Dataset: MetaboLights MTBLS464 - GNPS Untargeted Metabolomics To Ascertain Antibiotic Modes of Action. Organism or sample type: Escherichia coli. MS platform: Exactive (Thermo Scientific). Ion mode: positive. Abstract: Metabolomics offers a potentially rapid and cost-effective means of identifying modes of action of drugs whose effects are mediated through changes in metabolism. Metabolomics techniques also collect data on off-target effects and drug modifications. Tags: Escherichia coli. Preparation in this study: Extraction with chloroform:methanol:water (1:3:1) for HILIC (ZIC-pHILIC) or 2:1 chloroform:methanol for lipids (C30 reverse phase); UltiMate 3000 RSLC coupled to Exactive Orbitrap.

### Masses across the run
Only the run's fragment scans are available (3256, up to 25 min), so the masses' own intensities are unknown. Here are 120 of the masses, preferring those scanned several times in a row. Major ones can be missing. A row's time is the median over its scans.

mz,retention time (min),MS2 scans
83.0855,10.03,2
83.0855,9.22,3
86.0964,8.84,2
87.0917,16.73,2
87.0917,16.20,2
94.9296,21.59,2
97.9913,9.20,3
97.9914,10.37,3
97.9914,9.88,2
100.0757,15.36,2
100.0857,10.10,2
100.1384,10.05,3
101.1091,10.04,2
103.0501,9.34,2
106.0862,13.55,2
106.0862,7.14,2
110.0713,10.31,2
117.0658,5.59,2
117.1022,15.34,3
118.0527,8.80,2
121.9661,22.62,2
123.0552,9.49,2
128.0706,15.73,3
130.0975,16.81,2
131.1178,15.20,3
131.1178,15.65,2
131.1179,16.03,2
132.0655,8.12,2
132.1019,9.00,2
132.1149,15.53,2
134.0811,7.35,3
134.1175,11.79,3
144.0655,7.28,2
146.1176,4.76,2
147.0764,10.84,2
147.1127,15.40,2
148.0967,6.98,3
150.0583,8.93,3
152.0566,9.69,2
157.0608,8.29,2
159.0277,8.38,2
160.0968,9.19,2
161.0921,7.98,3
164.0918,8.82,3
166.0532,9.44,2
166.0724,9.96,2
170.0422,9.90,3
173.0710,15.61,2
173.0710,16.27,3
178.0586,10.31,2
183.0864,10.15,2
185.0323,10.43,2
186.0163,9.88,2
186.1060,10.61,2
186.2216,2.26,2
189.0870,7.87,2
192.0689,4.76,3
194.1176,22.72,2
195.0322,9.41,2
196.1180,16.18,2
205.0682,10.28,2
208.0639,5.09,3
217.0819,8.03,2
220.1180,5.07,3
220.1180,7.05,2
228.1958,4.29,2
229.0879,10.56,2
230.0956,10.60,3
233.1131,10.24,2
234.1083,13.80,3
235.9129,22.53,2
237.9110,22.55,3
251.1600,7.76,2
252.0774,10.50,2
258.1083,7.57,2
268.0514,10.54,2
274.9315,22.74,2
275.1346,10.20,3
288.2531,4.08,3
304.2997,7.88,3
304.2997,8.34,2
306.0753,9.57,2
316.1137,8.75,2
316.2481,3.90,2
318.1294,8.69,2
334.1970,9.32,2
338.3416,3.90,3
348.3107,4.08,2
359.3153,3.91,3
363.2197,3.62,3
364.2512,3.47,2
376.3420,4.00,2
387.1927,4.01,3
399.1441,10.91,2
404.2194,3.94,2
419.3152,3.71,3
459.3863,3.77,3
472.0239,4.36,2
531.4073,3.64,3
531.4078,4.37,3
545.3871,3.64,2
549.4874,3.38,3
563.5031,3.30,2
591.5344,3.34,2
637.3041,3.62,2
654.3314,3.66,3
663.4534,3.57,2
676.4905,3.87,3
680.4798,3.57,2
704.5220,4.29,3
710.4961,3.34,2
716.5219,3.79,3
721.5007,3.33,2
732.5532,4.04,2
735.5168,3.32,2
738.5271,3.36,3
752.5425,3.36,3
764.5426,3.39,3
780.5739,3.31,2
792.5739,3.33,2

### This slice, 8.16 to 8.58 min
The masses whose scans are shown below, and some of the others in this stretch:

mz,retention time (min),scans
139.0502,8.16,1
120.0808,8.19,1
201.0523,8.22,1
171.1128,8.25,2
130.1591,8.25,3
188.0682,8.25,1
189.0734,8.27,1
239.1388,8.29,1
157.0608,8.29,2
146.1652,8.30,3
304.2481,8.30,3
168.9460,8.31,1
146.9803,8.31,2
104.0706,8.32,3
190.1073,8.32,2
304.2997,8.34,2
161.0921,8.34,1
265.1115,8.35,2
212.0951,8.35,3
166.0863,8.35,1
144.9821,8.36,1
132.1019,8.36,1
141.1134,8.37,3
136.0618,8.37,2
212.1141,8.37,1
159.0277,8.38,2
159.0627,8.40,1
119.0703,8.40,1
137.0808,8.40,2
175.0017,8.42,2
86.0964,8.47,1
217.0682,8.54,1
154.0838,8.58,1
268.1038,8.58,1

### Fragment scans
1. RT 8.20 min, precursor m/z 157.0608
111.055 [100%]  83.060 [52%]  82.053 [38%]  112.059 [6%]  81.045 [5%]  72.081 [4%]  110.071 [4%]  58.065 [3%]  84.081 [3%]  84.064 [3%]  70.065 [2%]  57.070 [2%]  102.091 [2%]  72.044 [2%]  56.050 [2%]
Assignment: Likely O=C(O)C(O)Cc1c[nH]cn1 (C6H8N2O3, [M+H]+). (p = 0.80).
Structure candidates for C6H8N2O3 [M+H]+, most likely first: O=C(O)C(O)Cc1c[nH]cn1, p=80%; none of these, p=20%
Fragment ions: 111.055 C5H7N2O+; 83.060 C4H7N2+; 81.045 C4H5N2+

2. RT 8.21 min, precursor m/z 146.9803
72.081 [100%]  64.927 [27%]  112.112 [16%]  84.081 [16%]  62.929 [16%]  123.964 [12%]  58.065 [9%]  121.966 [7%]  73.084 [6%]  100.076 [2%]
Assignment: Unassigned.

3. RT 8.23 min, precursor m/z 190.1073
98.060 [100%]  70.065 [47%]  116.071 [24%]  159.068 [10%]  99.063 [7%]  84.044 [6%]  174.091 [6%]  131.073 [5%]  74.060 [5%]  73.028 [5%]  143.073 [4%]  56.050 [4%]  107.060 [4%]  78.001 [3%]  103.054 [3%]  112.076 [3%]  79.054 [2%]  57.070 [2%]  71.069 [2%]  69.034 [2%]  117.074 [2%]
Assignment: Composition C8H16NO4+; not identified further. (p = 1.00). Likely class: Carboxylic acids and derivatives.
Fragment ions: 116.071 C5H10NO2+; 98.060 C5H8NO+; 84.044 C4H6NO+; 74.060 C3H8NO+; 73.028 C3H5O2+; 70.065 C4H8N+; 56.050 C3H6N+

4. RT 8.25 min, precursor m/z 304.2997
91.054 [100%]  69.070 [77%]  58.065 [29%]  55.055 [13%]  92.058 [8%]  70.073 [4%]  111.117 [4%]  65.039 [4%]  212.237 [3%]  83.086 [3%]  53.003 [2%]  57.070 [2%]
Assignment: Likely formula C21H38N ([M]+, ion C21H38N+). (p = 0.97). Likely class: Benzene and substituted derivatives.
Structure candidates for C21H38N [M]+, most likely first: Benzododecinium, CCCCCCCCCCCC[N+](C)(C)Cc1ccccc1, p=24%; none of these, p=76%
Fragment ions: 111.117 C8H15+; 91.054 C7H7+; 69.070 C5H9+; 58.065 C3H8N+; 55.055 C4H7+

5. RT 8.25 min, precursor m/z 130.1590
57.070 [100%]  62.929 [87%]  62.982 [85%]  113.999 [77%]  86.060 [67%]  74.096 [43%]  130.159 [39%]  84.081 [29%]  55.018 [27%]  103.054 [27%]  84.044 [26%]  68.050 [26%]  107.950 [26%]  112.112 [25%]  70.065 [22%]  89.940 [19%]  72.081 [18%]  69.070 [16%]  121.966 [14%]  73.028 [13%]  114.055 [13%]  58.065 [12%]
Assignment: Ion formula probably C8H20N+. Some main peaks are unassigned, so the spectrum may be mixed.

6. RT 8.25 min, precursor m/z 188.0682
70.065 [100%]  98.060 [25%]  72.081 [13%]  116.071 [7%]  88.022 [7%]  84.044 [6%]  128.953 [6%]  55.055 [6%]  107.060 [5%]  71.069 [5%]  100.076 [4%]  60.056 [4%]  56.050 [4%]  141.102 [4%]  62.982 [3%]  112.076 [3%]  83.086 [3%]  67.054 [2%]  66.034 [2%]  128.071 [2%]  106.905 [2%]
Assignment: Ion formula probably C9H11NNaO2+. Another ion of the same compound would help confirm this. (p = 0.78).
Fragment ions: 116.071 C5H10NO2+; 100.076 C5H10NO+; 98.060 C5H8NO+; 84.044 C4H6NO+; 70.065 C4H8N+; 55.055 C4H7+

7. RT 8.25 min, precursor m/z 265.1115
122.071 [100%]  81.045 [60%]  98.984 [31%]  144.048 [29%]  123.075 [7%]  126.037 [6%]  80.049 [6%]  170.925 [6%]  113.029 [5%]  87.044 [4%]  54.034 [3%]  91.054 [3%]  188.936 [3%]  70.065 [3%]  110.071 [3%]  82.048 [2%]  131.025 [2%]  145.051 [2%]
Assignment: Composition C12H17N4OS+; not identified further. (p = 0.97). Likely class: Diazines.
Fragment ions: 144.048 C6H10NOS+; 126.037 C6H8NS+; 122.071 C6H8N3+; 81.045 C4H5N2+; 80.049 C5H6N+

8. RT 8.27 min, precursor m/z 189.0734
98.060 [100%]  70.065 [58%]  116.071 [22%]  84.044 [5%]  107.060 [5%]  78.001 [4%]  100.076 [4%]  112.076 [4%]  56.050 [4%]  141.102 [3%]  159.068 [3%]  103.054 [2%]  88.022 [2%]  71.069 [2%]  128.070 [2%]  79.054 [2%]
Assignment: By mass alone: 116.071 C5H10NO2+, 98.060 C5H8NO+, 70.065 C4H8N+.

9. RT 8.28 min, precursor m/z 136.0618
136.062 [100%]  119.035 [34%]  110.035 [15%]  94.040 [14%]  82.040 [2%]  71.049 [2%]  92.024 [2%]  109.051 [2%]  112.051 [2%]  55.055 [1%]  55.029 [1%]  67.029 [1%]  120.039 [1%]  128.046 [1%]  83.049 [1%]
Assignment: Composition C5H6N5+; not identified further. (p = 1.00). Likely class: Imidazopyrimidines.
Fragment ions: 136.062 precursor; 119.035 C5H3N4+; 109.051 C4H5N4+; 94.040 C4H4N3+; 92.024 C4H2N3+; 82.040 C3H4N3+

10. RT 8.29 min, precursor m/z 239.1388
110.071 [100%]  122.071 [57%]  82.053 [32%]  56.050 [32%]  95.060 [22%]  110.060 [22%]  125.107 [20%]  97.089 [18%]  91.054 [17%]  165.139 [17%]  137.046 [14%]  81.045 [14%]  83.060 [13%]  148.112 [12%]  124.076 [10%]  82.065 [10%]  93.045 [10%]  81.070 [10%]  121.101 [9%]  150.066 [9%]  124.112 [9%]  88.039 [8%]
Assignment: Ion formula probably C12H19N2O3+. This spectrum alone may not be enough to confirm it. (p = 0.64).
Fragment ions: 165.139 C10H17N2+; 148.112 C10H14N+; 125.107 C7H13N2+; 124.112 C8H14N+; 121.101 C9H13+; 110.060 C6H8NO+; 95.060 C5H7N2+; 93.045 C5H5N2+; 91.054 C7H7+; 88.039 C3H6NO2+; 83.060 C4H7N2+; 82.065 C5H8N+; 81.070 C6H9+; 81.045 C4H5N2+; 56.050 C3H6N+

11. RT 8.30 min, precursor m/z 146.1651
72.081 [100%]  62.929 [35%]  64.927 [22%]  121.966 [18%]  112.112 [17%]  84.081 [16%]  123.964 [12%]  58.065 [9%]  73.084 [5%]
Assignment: [M+H]+, C7H19N3, NCCCCNCCCN, spermidine [level 2].
Fragment ions: 72.081 C4H10N+; 58.065 C3H8N+

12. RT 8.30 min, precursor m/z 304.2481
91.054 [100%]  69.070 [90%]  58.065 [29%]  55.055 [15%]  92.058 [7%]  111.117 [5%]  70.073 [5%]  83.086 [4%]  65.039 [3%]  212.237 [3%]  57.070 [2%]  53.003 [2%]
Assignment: Composition C16H34NO4+; not identified further. (p = 1.00). Likely class: Carboxylic acids and derivatives.
Fragment ions: 111.117 C8H15+; 91.054 C7H7+; 69.070 C5H9+; 55.055 C4H7+

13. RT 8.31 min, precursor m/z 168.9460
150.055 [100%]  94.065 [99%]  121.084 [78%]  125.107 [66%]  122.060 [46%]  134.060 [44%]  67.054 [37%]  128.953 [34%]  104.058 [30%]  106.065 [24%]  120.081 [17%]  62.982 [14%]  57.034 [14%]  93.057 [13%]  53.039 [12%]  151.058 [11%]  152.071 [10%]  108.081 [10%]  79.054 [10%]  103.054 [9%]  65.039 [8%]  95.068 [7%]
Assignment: No annotation.

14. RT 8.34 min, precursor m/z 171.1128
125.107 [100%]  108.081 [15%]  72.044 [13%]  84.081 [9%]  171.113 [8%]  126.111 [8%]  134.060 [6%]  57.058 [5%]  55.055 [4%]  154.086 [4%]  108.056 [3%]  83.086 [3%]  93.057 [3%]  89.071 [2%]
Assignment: Likely formula C8H14N2O2 ([M+H]+, ion C8H15N2O2+). (p = 0.96). Likely class: Carboxylic acids and derivatives.
Fragment ions: 171.113 precursor; 154.086 C8H12NO2+; 125.107 C7H13N2+; 108.081 C7H10N+; 84.081 C5H10N+; 72.044 C3H6NO+; 55.055 C4H7+

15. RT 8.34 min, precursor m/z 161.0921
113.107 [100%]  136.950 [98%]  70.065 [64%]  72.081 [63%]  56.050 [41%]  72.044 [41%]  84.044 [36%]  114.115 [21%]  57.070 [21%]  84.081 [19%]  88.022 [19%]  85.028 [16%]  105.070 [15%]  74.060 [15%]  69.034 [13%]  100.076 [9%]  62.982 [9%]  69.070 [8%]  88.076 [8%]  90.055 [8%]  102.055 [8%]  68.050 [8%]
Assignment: Ion formula probably C6H13N2O3+. (p = 0.69).
Fragment ions: 102.055 C4H8NO2+; 100.076 C5H10NO+; 90.055 C3H8NO2+; 88.076 C4H10NO+; 85.028 C4H5O2+; 84.081 C5H10N+; 84.044 C4H6NO+; 74.060 C3H8NO+; 72.081 C4H10N+; 72.044 C3H6NO+; 70.065 C4H8N+; 69.070 C5H9+; 69.034 C4H5O+; 68.050 C4H6N+; 57.070 C4H9+; 56.050 C3H6N+

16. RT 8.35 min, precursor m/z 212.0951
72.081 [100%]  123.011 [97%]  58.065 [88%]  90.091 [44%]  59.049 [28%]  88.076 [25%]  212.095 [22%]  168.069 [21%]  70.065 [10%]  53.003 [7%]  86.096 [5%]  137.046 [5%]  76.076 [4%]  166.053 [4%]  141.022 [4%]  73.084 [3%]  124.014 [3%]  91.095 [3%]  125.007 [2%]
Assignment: Composition C7H18NO4S+; not identified further. (p = 1.00). Likely class: Organic sulfonic acids and derivatives.
Fragment ions: 212.095 precursor; 168.069 C5H14NO3S+; 123.011 C3H7O3S+; 90.091 C4H12NO+; 88.076 C4H10NO+; 86.096 C5H12N+; 76.076 C3H10NO+; 72.081 C4H10N+; 70.065 C4H8N+; 59.049 C3H7O+; 58.065 C3H8N+; 53.003 C3HO+

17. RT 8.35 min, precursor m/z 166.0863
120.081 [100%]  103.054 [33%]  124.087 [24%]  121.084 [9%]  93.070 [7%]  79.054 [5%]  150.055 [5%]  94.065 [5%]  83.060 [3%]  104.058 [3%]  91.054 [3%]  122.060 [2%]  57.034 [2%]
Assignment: [M+H]+ of C9H11NO2. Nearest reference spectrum Phenylalanine, c1(CC(N)C(=O)O)ccccc1; the fit is partial, so an isomer is as likely. Belongs to Organic acids and derivatives / Carboxylic acids and derivatives.
Fragment ions: 120.081 C8H10N+; 103.054 C8H7+; 93.070 C7H9+; 91.054 C7H7+; 79.054 C6H7+

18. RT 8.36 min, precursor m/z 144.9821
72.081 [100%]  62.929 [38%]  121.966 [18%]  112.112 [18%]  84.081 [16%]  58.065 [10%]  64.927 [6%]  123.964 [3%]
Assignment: No annotation.

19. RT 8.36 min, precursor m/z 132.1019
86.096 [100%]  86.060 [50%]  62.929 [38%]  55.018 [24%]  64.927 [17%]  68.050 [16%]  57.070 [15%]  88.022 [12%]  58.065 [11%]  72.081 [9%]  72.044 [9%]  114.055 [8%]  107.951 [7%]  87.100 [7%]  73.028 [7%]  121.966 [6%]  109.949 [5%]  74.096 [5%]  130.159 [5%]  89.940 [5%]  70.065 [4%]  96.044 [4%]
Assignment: Likely formula C6H13NO2 ([M+H]+, ion C6H14NO2+). (p = 0.93).
Fragment ions: 86.096 C5H12N+; 86.060 C4H8NO+; 74.096 C4H12N+; 73.028 C3H5O2+; 72.081 C4H10N+; 72.044 C3H6NO+; 70.065 C4H8N+; 68.050 C4H6N+; 58.065 C3H8N+; 57.070 C4H9+; 55.018 C3H3O+

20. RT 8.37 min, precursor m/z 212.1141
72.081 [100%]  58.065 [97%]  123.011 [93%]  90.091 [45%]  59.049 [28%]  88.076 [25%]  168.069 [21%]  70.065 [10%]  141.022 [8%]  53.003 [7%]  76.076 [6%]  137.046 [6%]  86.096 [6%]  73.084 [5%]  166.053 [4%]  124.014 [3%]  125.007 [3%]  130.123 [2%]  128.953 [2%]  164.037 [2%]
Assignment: Ion formula probably C8H14N5O2+. (p = 0.55).
Fragment ions: 137.046 C5H5N4O+; 90.091 C4H12NO+; 88.076 C4H10NO+; 86.096 C5H12N+; 76.076 C3H10NO+; 72.081 C4H10N+; 70.065 C4H8N+; 59.049 C3H7O+; 58.065 C3H8N+; 53.003 C3HO+

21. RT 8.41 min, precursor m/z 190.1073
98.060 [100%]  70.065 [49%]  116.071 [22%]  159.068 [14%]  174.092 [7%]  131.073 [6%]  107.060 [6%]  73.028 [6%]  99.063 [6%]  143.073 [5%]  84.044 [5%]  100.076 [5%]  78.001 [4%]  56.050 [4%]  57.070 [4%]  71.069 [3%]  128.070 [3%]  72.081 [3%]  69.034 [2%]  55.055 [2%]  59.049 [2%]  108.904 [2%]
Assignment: Composition C8H16NO4+; not identified further. (p = 1.00). Likely class: Carboxylic acids and derivatives.
Fragment ions: 116.071 C5H10NO2+; 100.076 C5H10NO+; 98.060 C5H8NO+; 84.044 C4H6NO+; 73.028 C3H5O2+; 70.065 C4H8N+; 56.050 C3H6N+

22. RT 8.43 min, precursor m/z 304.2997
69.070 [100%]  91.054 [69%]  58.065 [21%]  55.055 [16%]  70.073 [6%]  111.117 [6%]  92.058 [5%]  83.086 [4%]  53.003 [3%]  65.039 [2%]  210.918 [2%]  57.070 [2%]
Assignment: Composition C21H38N+; not identified further. (p = 1.00). Likely class: Benzene and substituted derivatives.
Fragment ions: 111.117 C8H15+; 91.054 C7H7+; 69.070 C5H9+; 58.065 C3H8N+; 55.055 C4H7+

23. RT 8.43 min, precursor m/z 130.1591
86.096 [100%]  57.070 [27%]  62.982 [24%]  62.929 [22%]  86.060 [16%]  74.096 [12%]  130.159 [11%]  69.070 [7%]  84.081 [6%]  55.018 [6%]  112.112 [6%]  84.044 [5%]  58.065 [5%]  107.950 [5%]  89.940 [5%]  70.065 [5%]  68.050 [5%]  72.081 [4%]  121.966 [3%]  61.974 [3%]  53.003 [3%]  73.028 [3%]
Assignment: Composition C8H20N+; not identified further. (p = 1.00).
Fragment ions: 130.159 precursor; 86.096 C5H12N+; 74.096 C4H12N+; 72.081 C4H10N+; 69.070 C5H9+; 58.065 C3H8N+; 57.070 C4H9+

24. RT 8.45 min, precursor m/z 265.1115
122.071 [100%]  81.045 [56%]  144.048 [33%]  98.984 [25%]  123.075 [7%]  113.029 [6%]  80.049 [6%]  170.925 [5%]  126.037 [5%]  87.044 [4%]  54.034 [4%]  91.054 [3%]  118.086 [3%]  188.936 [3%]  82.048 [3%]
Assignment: Thiamine, C12H17N4OS, [M]+, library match (level 2). SMILES Cc1ncc(C[n+]2csc(CCO)c2C)c(=N)[nH]1. (Organoheterocyclic compounds > Diazines).
Fragment ions: 144.048 C6H10NOS+; 126.037 C6H8NS+; 122.071 C6H8N3+; 81.045 C4H5N2+; 80.049 C5H6N+; 54.034 C3H4N+

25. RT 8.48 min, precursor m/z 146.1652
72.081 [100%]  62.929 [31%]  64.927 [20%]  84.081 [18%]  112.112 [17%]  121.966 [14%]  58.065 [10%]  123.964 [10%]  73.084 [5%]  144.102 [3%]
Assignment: Putatively spermidine (C7H19N3, [M+H]+): NCCCCNCCCN. Belongs to Organic nitrogen compounds / Organonitrogen compounds.
Fragment ions: 72.081 C4H10N+; 58.065 C3H8N+

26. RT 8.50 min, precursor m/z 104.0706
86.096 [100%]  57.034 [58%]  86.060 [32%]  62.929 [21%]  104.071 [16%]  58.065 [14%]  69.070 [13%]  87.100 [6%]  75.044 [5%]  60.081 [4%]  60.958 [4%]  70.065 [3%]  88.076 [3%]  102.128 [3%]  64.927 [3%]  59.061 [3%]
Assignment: Likely formula C4H9NO2 ([M+H]+, ion C4H10NO2+). Some main peaks are unassigned, so the spectrum may be mixed.

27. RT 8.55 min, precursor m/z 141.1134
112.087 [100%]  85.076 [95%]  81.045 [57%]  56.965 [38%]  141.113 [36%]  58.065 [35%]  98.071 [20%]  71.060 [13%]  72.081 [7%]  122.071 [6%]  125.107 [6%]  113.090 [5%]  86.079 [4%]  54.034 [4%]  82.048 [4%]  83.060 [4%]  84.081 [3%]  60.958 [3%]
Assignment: Likely Methenamine, C1N2CN3CN1CN(C2)C3 (C6H12N4, [M+H]+). (p = 0.85). Likely class: Diazinanes.
Structure candidates for C6H12N4 [M+H]+, most likely first: Methenamine, C1N2CN3CN1CN(C2)C3, p=85%; none of these, p=15%
Fragment ions: 141.113 precursor; 112.087 C5H10N3+; 98.071 C4H8N3+; 85.076 C4H9N2+; 81.045 C4H5N2+; 72.081 C4H10N+; 71.060 C3H7N2+; 58.065 C3H8N+; 54.034 C3H4N+

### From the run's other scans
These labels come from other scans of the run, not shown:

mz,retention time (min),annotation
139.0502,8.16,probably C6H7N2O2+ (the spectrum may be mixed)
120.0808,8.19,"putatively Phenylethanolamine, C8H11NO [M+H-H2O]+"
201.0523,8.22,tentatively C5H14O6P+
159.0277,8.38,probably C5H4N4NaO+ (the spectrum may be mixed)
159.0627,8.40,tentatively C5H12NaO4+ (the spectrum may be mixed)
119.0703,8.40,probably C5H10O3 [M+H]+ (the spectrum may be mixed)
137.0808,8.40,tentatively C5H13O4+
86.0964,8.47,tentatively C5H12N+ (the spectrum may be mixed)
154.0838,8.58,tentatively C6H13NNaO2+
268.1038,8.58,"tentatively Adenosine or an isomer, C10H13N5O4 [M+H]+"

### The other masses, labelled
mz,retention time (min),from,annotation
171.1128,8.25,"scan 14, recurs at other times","probably C8H14N2O2 [M+H]+ (perhaps background, or a peak's tail)"
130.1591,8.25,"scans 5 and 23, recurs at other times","tentatively C8H20N+ (the spectrum may be mixed) (perhaps background, or a peak's tail)"
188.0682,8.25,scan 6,tentatively C9H11NNaO2+
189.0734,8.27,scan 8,unknown
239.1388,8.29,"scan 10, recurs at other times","tentatively C12H19N2O3+ (perhaps background, or a peak's tail)"
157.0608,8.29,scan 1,"likely O=C(O)C(O)Cc1c[nH]cn1, C6H8N2O3 [M+H]+"
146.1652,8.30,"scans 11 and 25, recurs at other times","putatively spermidine, C7H19N3 [M+H]+ (perhaps background, or a peak's tail)"
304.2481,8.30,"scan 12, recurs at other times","C16H34NO4+ (perhaps background, or a peak's tail)"
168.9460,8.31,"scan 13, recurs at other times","unknown (perhaps background, or a peak's tail)"
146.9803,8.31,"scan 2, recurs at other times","unknown (perhaps background, or a peak's tail)"
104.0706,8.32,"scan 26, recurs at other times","probably C4H9NO2 [M+H]+ (the spectrum may be mixed) (perhaps background, or a peak's tail)"
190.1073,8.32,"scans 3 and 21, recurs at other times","C8H16NO4+ (perhaps background, or a peak's tail)"
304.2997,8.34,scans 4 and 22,probably C21H38N [M]+
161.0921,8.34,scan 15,tentatively C6H13N2O3+
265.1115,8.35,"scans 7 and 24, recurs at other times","putatively Thiamine, C12H17N4OS [M]+ (perhaps background, or a peak's tail)"
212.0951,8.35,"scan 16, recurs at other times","C7H18NO4S+ (perhaps background, or a peak's tail)"
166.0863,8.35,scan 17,"tentatively Phenylalanine or an isomer, C9H11NO2 [M+H]+"
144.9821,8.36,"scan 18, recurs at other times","unknown (perhaps background, or a peak's tail)"
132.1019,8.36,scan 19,probably C6H13NO2 [M+H]+
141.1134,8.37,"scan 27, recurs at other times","likely Methenamine, C6H12N4 [M+H]+, usually a lab contaminant (perhaps background, or a peak's tail)"
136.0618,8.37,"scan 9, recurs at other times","C5H6N5+ (perhaps background, or a peak's tail)"
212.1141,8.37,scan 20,tentatively C8H14N5O2+
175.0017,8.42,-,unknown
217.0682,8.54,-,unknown